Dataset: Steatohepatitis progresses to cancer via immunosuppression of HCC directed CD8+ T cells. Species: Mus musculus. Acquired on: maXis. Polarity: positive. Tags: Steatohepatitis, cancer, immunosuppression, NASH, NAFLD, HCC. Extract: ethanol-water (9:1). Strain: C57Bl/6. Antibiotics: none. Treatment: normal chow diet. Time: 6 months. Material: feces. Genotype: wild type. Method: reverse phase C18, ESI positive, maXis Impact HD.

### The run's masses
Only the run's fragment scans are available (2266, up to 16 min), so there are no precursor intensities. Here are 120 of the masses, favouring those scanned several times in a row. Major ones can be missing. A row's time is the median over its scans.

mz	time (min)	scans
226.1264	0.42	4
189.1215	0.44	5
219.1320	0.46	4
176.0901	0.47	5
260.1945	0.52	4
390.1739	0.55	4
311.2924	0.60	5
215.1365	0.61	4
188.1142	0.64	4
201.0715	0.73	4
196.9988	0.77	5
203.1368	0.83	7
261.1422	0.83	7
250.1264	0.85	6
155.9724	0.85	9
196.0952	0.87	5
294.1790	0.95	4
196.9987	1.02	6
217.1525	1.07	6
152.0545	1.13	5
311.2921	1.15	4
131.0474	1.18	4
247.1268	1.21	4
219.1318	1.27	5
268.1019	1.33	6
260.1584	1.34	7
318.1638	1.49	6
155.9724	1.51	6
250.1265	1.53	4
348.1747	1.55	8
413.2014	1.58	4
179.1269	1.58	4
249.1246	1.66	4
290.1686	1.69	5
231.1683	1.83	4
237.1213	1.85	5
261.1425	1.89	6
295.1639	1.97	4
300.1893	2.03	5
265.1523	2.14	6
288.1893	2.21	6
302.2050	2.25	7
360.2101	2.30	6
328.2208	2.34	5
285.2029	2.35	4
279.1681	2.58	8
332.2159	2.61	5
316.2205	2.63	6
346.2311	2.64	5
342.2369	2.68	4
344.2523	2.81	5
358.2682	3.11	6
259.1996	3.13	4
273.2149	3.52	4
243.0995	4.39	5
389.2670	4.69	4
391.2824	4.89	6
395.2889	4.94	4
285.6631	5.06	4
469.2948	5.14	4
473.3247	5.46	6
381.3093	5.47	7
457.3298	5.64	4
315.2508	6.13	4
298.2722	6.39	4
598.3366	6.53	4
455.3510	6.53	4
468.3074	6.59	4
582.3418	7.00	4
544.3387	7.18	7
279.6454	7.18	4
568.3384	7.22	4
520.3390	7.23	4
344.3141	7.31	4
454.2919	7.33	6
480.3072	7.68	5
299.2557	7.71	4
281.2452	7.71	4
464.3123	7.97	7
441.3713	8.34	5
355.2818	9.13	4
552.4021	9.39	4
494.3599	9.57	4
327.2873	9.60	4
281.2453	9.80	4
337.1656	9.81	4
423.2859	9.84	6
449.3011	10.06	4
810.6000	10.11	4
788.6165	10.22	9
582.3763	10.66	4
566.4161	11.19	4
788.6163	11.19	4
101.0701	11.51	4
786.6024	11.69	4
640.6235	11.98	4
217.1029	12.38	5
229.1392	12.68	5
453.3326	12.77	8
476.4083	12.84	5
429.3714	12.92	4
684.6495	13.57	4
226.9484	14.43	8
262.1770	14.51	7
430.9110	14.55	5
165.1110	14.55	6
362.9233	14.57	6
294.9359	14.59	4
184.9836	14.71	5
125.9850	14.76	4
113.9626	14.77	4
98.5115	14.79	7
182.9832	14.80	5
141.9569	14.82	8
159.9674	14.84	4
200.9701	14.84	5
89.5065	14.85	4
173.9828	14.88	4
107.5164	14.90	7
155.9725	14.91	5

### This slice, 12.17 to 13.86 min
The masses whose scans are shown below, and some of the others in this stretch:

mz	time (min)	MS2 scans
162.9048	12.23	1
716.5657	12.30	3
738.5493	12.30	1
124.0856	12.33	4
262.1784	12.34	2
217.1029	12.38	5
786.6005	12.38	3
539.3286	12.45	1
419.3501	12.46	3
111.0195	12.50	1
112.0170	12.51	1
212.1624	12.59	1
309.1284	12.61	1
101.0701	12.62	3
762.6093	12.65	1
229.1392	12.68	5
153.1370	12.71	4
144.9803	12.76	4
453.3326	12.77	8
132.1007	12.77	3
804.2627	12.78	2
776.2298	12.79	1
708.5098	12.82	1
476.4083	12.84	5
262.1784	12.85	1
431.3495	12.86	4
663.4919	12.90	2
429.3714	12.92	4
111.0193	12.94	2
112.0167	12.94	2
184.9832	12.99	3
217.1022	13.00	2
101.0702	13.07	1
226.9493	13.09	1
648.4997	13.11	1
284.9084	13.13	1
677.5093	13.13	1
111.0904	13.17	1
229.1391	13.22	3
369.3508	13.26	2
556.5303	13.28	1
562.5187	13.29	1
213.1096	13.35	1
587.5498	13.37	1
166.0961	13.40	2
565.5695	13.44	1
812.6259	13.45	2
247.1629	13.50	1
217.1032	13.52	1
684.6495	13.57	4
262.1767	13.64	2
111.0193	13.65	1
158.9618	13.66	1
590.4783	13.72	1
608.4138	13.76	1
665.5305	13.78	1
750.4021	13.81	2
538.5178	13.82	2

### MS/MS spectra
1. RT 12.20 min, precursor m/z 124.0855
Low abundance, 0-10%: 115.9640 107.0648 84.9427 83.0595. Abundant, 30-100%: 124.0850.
Composition C6H10N3+; not identified further. This scan alone may not settle the call.

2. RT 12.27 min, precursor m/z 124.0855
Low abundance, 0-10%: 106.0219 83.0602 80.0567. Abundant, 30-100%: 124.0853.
Best ion formula, uncertain: C6H10N3+. This scan alone may not settle the call.

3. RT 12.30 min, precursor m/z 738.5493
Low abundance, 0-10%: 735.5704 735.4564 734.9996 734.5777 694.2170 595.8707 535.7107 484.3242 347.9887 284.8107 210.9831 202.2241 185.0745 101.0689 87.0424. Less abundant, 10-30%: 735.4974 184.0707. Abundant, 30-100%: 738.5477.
Low-mass fragments fit 101.0689 C4H9N2O+, 87.0424 C4H7O2+.

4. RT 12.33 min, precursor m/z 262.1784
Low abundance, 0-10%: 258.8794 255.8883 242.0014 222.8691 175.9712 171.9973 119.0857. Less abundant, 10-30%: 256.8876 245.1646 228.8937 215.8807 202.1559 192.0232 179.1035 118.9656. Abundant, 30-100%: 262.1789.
Best ion formula, uncertain: C16H24NO2+. This scan alone may not settle the call.

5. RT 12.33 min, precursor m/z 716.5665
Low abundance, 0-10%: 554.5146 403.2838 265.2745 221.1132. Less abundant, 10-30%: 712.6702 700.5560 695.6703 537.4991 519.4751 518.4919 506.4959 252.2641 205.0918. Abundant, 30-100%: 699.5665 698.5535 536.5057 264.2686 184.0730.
Losses from the precursor: H2O to 698.5535.

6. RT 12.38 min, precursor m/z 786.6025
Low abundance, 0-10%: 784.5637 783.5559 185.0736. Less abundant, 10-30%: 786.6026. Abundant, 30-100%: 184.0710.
Best ion formula, uncertain: C44H85NO8P+.
Fragment ions:
- 184.0710: C5H15NO4P+
- 786.6026: C44H85NO8P+ precursor

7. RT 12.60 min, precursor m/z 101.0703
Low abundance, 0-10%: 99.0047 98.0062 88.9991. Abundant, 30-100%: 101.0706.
Best ion formula, uncertain: C4H9N2O+.

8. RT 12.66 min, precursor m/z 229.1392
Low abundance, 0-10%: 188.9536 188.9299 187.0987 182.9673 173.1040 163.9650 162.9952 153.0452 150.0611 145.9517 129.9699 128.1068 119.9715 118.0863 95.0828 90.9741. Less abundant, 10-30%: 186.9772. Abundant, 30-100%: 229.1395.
No confident match or formula.

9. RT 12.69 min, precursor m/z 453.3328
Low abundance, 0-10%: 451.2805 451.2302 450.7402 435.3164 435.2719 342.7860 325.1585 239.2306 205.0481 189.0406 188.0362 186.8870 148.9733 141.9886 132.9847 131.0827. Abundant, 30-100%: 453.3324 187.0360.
Best ion formula, uncertain: C30H45O3+. This scan alone may not settle the call.
Fragment ions:
- 187.0360: C11H7O3+
- 453.3324: C30H45O3+ precursor

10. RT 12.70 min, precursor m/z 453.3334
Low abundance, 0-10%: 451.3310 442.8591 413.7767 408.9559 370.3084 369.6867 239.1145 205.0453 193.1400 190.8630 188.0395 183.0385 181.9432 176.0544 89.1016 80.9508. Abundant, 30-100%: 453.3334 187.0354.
Best ion formula, uncertain: C30H45O3+.

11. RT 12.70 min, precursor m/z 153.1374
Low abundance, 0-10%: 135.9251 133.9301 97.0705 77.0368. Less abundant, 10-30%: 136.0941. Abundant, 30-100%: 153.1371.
Best ion formula, uncertain: C9H17N2+. This scan alone may not settle the call.

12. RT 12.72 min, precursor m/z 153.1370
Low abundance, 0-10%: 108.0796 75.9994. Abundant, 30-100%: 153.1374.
Best ion formula, uncertain: C9H17N2+. This scan alone may not settle the call.
Fragment ions:
- 108.0796: C7H10N+ (C2H7N lost)
- 153.1374: C9H17N2+ precursor

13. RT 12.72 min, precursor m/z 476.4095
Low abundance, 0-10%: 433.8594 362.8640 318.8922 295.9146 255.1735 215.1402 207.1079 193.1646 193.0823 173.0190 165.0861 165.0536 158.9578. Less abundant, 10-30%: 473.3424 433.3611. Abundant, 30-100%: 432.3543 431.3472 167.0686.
Ranked ion formulas (unconfirmed): C30H54NO3+, score 0.63. Top candidate: [M+H]+ of C30H53NO3. If C30H54NO3+: assigned ions: 433.3611 C28H49O3+, 431.3472 C28H47O3+, 255.1735 C18H23O+, 215.1402 C15H19O+, 167.0686 C9H11O3+, 165.0536 C9H9O3+.

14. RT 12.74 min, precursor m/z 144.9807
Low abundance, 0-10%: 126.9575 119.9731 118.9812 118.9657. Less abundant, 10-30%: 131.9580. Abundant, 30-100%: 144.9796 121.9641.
Likely inorganic or metal-containing ion.

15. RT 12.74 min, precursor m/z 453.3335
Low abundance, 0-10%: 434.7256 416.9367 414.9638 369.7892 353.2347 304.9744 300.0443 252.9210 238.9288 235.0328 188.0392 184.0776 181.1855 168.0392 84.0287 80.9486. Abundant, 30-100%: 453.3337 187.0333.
Best ion formula, uncertain: C30H45O3+.

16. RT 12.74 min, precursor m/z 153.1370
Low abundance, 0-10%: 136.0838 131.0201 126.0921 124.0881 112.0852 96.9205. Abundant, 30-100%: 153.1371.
Best ion formula, uncertain: C9H17N2+. This scan alone may not settle the call.

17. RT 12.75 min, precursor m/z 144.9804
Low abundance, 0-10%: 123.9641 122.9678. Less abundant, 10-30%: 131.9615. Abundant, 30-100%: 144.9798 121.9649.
Likely inorganic or metal-containing ion.

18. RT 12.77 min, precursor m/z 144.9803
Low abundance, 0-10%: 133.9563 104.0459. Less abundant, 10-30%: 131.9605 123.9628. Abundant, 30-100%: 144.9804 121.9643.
Likely inorganic or metal-containing ion.

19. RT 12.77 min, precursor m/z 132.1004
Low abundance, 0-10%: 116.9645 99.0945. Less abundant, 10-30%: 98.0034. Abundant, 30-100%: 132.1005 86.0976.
Best ion formula, uncertain: C6H14NO2+.

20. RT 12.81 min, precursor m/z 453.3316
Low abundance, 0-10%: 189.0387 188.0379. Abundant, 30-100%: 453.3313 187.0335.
Best ion formula, uncertain: C30H45O3+. This scan alone may not settle the call.

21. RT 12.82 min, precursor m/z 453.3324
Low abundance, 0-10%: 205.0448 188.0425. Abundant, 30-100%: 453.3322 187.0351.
Best ion formula, uncertain: C30H45O3+. This scan alone may not settle the call.

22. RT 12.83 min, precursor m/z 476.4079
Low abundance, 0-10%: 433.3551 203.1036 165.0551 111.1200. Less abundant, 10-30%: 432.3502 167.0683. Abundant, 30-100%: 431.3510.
Best ion formula, uncertain: C30H54NO3+. This scan alone may not settle the call.
Fragment ions:
- 167.0683: C9H11O3+
- 203.1036: C13H15O2+
- 431.3510: C28H47O3+ (C2H7N lost)

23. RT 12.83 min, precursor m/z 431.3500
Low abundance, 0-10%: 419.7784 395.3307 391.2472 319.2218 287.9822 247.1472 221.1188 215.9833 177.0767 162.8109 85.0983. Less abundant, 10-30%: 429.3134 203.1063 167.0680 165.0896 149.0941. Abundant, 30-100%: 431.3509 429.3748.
Best ion formula, uncertain: C28H47O3+.

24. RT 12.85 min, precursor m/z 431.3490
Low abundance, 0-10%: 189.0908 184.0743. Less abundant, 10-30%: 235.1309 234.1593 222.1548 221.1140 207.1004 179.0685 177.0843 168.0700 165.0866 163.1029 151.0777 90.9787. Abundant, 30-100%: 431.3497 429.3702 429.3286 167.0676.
Best ion formula, uncertain: C28H47O3+.

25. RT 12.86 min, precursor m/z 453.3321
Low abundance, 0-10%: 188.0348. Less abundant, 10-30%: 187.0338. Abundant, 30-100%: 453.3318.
Best ion formula, uncertain: C28H46NaO3+.
Fragment ions:
- 187.0338: C9H8NaO3+
- 453.3318: C28H46NaO3+ precursor
Chance of each structure for C28H46O3 [M+Na]+:
- Cc1c(O)cc2c(c1C=O)OC(C)(CCCC(C)CCCC(C)CCCC(C)C)CC2, p=11%
- Cc1cc(O)c(C=O)c2c1OC(C)(CCCC(C)CCCC(C)CCCC(C)C)CC2, p=10%
- CC(=O)c1c(O)ccc2c1OC(C)(CCCC(C)CCCC(C)CCCC(C)C)CC2, p=6%
- CC(=O)c1cc2c(cc1O)OC(C)(CCCC(C)CCCC(C)CCCC(C)C)CC2, p=4%
- none of these, p=69%

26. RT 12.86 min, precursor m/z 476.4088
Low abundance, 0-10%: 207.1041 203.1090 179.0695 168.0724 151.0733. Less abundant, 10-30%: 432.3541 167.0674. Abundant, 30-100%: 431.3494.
Best ion formula, uncertain: C30H54NO3+. This scan alone may not settle the call.
Fragment ions:
- 151.0733: C9H11O2+
- 179.0695: C10H11O3+
- 431.3494: C28H47O3+ (C2H7N lost)

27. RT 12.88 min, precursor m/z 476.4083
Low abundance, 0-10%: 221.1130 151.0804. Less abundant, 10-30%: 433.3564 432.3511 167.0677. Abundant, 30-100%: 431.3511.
Best ion formula, uncertain: C30H54NO3+. This scan alone may not settle the call.
Fragment ions:
- 167.0677: C9H11O3+
- 431.3511: C28H47O3+ (C2H7N lost)

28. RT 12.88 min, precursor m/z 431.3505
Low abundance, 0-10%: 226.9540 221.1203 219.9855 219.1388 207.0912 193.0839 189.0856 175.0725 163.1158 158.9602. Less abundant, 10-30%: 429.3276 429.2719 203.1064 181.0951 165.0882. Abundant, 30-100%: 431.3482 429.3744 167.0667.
Best ion formula, uncertain: C28H47O3+. Much of the strong signal is not assigned to this ion.

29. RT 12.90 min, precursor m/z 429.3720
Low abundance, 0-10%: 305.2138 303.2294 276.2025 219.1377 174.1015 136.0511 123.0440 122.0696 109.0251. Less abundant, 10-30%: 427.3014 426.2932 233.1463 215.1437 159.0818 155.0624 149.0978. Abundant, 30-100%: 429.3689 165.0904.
Best ion formula, uncertain: C29H49O2+.

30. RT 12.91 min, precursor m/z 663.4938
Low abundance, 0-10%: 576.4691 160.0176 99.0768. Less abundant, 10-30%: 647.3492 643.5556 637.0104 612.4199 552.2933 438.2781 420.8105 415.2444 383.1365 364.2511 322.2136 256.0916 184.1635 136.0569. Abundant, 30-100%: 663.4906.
Composition C36H72O8P+; not identified further. This scan alone may not settle the call.

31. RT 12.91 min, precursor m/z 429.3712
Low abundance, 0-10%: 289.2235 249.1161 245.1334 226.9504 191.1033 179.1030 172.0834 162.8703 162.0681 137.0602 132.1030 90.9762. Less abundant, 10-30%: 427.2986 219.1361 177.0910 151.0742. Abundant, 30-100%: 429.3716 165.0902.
Best ion formula, uncertain: C29H49O2+.

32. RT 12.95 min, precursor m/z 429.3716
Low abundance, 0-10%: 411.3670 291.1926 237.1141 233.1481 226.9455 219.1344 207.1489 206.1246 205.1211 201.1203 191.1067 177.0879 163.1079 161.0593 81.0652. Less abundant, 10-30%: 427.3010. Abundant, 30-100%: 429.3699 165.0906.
Best ion formula, uncertain: C29H49O2+.

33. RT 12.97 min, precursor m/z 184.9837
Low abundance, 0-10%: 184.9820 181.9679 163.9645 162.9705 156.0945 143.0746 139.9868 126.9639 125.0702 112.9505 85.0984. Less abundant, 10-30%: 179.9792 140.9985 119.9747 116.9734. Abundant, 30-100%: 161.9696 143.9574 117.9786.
Likely inorganic or metal-containing ion.

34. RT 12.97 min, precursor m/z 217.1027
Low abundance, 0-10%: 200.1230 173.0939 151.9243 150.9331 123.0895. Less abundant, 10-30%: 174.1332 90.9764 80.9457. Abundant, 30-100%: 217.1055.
Likely inorganic or metal-containing ion. This scan alone may not settle the call.

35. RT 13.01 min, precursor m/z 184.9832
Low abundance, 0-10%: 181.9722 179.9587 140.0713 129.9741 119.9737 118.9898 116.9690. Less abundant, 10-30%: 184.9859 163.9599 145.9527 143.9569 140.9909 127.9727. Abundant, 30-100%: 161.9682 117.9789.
Likely inorganic or metal-containing ion.

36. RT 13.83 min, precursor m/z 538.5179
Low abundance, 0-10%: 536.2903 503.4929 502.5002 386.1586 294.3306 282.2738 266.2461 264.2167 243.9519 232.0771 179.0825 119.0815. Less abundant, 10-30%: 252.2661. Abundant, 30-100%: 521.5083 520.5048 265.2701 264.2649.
Level 3: Cer 18:1;O2/16:0 | C34H67NO3 | [M+H]+. Double-bond positions are not determined.
Fragment ions:
- 252.2661: C17H34N+
- 264.2649: C18H34N+
- 266.2461: C17H32NO+
- 520.5048: C34H66NO2+ (H2O lost)

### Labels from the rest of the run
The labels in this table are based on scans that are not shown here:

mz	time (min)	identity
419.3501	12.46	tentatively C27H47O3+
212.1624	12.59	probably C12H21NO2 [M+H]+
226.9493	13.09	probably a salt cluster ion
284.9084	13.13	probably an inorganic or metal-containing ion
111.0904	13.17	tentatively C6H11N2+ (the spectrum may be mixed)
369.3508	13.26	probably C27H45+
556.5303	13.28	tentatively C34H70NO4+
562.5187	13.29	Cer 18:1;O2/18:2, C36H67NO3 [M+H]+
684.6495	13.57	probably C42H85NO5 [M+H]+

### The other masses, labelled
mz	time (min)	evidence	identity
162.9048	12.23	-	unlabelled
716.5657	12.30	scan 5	unlabelled
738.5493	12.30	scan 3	unlabelled
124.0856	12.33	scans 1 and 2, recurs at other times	probably C6H10N3+ (perhaps background, or a peak's tail)
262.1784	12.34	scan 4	tentatively C16H24NO2+
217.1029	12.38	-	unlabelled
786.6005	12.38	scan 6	tentatively C44H85NO8P+
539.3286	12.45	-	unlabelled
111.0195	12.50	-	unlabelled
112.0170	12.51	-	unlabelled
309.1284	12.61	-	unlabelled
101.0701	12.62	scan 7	tentatively C4H9N2O+
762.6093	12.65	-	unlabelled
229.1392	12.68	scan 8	unlabelled
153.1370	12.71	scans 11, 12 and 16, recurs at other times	tentatively C9H17N2+ (perhaps background, or a peak's tail)
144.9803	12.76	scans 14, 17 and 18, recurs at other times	probably an inorganic or metal-containing ion (perhaps background, or a peak's tail)
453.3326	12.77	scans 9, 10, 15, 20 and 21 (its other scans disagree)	tentatively C30H45O3+
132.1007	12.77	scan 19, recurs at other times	tentatively C6H14NO2+ (perhaps background, or a peak's tail)
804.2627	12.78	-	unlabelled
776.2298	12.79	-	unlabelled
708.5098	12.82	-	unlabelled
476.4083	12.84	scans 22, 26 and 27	tentatively C30H54NO3+
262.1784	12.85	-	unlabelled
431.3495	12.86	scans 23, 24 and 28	tentatively C28H47O3+
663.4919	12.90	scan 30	probably C36H72O8P+
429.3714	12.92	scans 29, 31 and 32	tentatively C29H49O2+
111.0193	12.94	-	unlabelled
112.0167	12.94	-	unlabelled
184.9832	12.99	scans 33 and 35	probably an inorganic or metal-containing ion
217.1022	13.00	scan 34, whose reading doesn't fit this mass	unlabelled
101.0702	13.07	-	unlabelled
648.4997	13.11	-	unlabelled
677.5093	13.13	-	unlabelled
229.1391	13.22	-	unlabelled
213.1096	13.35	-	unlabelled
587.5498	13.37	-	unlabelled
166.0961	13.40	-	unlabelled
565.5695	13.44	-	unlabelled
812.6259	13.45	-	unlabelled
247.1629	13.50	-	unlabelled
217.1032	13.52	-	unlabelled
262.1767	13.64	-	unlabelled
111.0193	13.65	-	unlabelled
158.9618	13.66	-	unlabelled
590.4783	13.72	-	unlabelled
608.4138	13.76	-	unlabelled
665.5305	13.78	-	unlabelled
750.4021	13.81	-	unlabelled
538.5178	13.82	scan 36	Cer 18:1;O2/16:0, C34H67NO3 [M+H]+